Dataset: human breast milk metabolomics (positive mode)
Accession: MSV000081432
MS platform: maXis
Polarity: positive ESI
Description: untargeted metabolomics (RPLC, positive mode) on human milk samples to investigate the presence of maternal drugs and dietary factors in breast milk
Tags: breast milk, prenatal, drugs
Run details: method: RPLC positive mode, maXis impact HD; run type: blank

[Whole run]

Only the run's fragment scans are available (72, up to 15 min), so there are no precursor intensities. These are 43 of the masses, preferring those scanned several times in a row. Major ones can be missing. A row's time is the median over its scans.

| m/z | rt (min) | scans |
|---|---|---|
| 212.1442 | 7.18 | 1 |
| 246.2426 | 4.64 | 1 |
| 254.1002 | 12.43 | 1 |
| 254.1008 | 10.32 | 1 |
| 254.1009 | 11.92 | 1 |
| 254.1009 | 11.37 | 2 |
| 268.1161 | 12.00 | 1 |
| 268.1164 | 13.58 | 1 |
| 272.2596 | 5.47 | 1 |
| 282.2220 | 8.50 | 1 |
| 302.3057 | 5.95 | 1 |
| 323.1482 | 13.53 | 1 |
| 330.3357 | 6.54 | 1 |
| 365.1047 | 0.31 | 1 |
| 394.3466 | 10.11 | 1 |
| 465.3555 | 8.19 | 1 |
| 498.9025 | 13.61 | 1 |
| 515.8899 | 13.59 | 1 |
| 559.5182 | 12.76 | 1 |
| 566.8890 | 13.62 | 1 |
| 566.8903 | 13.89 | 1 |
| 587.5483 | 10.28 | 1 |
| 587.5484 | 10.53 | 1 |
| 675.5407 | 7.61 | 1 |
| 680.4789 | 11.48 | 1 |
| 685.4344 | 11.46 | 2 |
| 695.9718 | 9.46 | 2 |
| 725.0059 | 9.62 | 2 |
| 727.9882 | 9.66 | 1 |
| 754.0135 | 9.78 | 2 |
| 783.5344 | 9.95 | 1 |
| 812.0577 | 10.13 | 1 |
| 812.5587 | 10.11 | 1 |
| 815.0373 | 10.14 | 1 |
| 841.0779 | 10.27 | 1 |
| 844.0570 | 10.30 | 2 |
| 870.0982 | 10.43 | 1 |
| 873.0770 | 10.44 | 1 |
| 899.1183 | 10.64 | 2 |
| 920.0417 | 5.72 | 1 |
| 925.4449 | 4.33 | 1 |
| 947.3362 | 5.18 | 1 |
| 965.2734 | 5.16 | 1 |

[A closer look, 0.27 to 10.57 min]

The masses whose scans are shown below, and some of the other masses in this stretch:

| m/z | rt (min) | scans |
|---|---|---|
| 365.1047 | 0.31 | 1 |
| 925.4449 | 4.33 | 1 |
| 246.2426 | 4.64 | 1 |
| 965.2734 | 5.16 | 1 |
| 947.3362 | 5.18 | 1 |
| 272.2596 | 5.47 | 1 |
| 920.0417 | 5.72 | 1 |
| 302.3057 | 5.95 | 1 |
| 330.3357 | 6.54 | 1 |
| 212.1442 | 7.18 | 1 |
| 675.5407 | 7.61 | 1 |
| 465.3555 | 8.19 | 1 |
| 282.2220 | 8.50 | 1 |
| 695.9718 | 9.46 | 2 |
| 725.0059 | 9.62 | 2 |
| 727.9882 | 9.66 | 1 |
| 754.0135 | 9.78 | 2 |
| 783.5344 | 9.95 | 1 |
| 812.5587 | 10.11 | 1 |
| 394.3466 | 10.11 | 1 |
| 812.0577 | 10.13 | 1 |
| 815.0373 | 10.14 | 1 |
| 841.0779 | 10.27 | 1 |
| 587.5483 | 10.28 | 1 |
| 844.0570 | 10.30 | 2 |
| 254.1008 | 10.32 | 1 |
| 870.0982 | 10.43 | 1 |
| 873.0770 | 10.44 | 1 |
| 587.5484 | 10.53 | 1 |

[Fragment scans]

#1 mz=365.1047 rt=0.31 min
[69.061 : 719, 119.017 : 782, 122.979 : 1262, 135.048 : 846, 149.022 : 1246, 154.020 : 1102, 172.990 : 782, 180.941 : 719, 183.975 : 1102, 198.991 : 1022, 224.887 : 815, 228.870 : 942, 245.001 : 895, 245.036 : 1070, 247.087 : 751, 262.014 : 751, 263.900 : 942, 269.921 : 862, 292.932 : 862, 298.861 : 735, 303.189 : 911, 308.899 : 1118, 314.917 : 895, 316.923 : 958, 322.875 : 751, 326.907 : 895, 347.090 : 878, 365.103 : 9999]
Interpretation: Ion formula probably C12H22NaO11+. This scan alone may not settle the call.

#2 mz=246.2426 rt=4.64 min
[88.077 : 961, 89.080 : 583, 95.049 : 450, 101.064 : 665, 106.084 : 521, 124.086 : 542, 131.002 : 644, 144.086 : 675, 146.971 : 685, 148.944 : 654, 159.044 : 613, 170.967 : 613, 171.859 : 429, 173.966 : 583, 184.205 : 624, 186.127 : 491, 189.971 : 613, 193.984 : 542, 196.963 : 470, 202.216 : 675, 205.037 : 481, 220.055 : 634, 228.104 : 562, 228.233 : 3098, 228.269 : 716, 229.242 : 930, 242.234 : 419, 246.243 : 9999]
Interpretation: Ion formula probably C14H32NO2+.

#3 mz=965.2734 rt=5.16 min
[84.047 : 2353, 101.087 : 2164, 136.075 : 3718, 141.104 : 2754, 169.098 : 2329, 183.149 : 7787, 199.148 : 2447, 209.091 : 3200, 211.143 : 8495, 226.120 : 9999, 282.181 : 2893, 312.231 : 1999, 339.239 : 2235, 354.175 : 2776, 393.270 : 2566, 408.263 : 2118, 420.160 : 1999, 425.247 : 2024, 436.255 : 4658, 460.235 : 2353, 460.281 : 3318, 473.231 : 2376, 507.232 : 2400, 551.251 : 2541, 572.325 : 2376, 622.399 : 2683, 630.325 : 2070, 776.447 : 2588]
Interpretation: Small ions: 141.104 C7H13N2O+.

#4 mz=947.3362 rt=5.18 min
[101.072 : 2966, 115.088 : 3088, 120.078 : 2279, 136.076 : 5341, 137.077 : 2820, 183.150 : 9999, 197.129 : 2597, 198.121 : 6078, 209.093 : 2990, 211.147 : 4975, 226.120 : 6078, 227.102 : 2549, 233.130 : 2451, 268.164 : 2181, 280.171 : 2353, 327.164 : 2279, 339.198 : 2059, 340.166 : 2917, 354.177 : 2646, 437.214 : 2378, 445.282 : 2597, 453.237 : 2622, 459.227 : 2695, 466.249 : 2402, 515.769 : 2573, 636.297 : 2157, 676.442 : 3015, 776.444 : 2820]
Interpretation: Small ions: 115.088 C5H11N2O+, 101.072 C4H9N2O+.

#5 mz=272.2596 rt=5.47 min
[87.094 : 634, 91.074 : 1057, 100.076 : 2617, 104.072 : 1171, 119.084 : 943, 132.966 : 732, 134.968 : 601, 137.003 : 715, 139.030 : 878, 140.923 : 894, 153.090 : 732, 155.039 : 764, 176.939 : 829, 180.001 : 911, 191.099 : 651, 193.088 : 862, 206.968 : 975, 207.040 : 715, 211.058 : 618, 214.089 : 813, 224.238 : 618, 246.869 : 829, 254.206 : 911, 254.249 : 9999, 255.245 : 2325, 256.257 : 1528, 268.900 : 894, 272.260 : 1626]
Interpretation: Ion C16H34NO2+, likely [M+H]+ of C16H33NO2; structure open.
Peak formulas, by exact mass:
  100.076: C5H10NO+
  104.072: C4H10NO2+
  119.084: C9H11+
  224.238: C15H30N+ (CH4O2 lost)
  254.249: C16H32NO+ (H2O lost)
  272.260: C16H34NO2+ (precursor)

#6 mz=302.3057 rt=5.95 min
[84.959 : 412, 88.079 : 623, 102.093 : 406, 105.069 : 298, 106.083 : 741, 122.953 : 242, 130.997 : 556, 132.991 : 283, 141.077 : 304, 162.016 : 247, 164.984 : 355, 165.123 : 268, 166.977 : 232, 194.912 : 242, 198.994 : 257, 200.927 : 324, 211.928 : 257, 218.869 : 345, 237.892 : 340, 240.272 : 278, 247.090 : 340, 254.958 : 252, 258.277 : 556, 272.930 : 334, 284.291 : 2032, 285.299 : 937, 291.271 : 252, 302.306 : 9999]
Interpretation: Ion formula probably C18H40NO2+.

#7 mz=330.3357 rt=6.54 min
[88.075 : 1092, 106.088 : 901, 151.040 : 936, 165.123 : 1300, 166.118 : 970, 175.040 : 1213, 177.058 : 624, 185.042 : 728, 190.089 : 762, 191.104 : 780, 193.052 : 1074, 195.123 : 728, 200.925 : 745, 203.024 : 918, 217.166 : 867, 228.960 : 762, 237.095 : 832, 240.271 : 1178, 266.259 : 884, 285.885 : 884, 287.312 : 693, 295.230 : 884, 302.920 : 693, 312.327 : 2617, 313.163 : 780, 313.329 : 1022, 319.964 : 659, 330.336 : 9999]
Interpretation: Ion formula probably C20H44NO2+. This scan alone may not settle the call.

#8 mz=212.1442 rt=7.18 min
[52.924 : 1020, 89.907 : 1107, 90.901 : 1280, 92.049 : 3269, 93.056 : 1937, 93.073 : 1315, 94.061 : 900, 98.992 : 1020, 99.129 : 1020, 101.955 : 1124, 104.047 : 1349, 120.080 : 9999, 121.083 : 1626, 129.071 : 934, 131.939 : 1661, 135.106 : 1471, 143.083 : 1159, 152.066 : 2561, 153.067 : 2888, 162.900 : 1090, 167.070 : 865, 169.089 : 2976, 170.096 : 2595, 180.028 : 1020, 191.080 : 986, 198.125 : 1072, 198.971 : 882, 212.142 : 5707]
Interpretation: Ion C15H18N+, likely [M+H]+ of C15H17N; structure open.

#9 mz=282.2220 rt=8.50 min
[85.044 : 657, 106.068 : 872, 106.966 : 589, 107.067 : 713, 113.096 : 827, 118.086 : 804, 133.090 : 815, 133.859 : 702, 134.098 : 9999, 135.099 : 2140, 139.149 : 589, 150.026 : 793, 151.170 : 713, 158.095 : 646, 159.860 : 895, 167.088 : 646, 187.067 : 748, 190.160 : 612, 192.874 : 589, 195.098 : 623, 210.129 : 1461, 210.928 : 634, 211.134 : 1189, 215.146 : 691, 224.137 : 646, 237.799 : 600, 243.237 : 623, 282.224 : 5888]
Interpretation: Ion C20H28N+, likely [M+H]+ of C20H27N; structure open. Likely class: Benzene and substituted derivatives.
Peak formulas, by exact mass:
  134.098: C9H12N+
  139.149: C10H19+
  158.095: C11H12N+
  167.088: C13H11+
  190.160: C13H20N+ (C7H8 lost)
  210.129: C15H16N+ (C5H12 lost)
  282.224: C20H28N+ (precursor)
Chance of each structure for C20H27N [M+H]+:
  DBDPA, CC(C)(C)c1ccc(Nc2ccc(C(C)(C)C)cc2)cc1: 31%
  something else: 69%

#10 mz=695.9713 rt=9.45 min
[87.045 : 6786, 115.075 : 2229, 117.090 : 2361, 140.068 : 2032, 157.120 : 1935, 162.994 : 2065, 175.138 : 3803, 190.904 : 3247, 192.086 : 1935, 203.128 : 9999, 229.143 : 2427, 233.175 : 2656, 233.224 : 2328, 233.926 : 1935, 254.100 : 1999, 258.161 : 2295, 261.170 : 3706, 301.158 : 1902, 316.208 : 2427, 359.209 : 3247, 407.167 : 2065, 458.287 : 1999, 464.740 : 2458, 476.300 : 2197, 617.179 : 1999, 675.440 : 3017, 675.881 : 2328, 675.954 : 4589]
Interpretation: Small ions: 87.045 C4H7O2+.

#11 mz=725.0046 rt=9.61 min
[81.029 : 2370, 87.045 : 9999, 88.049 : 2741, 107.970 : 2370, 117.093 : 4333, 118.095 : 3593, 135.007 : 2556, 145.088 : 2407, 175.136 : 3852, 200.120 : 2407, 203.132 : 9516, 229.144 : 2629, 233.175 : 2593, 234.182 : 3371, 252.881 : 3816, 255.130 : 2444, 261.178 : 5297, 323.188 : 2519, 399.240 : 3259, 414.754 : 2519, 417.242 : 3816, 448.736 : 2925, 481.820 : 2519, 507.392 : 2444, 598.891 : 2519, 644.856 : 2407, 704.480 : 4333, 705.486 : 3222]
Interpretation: Small ions: 117.093 C6H13O2+, 87.045 C4H7O2+.

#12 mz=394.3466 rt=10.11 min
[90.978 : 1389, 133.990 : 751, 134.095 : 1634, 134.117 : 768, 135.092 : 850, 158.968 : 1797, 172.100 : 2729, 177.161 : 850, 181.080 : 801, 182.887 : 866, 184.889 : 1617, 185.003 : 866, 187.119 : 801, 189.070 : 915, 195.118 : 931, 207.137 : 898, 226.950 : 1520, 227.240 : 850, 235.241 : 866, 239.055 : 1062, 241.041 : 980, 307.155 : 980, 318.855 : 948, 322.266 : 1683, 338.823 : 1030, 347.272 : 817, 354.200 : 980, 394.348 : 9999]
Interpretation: Composition C28H44N+; not identified further. This scan alone may not settle the call.

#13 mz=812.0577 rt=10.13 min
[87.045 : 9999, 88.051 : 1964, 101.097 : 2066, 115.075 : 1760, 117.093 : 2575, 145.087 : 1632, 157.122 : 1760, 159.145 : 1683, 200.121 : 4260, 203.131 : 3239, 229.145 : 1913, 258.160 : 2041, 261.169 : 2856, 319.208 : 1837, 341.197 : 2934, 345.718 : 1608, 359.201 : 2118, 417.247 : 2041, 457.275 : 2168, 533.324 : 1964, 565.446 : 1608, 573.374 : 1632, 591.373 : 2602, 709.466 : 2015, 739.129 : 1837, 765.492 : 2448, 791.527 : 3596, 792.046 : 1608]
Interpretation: Precursor loses HF to 792.046. Small ions: 117.093 C6H13O2+, 87.045 C4H7O2+.

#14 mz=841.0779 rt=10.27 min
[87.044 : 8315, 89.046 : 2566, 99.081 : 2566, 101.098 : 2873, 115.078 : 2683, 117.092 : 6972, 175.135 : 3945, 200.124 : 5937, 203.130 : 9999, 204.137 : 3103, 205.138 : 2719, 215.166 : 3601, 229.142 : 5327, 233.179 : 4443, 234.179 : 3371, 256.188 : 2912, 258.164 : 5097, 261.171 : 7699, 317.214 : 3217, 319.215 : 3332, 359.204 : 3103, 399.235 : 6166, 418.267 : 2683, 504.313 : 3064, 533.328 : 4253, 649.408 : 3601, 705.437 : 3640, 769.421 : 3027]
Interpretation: Small ions: 101.098 C6H13O+, 87.044 C4H7O2+.

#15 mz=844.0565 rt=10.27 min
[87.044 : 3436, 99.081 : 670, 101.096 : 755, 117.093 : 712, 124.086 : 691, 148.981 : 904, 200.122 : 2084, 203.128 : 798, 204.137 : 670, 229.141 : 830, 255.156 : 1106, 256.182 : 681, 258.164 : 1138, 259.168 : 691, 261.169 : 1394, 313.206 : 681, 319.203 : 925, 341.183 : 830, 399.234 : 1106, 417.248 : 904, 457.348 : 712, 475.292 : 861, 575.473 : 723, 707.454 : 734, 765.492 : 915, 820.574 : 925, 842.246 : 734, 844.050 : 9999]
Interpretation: Small ions: 117.093 C6H13O2+, 87.044 C4H7O2+.

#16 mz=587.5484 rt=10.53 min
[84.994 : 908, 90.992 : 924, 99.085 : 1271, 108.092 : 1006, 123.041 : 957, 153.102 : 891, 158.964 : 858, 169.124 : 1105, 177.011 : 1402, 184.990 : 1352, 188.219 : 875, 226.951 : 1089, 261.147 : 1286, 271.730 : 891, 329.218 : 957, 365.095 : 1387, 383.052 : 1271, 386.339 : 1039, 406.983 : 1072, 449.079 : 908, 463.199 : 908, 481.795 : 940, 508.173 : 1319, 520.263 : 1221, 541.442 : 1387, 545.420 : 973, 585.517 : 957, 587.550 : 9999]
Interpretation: Ion formula probably C36H72N2NaO2+. Another ion of the same compound would help confirm this.

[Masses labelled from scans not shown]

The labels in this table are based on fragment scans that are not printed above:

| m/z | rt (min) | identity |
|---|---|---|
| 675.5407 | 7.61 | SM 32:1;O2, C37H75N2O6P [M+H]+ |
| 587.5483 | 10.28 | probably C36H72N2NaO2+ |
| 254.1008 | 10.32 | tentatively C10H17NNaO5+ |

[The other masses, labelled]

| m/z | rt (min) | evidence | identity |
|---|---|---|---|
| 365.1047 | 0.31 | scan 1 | tentatively C12H22NaO11+ |
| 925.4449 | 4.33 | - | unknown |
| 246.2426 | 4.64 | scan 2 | tentatively C14H32NO2+ |
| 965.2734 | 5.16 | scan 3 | unknown |
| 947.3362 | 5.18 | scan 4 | unknown |
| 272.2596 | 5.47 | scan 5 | probably C16H33NO2 [M+H]+ |
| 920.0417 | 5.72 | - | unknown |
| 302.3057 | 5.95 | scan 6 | tentatively C18H40NO2+ |
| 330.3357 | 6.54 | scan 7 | tentatively C20H44NO2+ |
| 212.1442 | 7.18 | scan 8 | probably C15H17N [M+H]+ |
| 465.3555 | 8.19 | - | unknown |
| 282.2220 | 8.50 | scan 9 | probably C20H27N [M+H]+ |
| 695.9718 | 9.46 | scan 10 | unknown |
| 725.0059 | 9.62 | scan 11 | unknown |
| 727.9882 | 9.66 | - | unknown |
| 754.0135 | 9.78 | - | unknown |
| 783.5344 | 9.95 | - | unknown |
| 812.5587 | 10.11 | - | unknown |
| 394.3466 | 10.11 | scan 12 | probably C28H44N+ |
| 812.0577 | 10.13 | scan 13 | unknown |
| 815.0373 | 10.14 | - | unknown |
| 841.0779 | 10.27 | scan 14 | unknown |
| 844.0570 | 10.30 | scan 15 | unknown |
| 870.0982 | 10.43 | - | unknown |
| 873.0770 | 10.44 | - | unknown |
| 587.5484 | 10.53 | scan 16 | tentatively C36H72N2NaO2+ |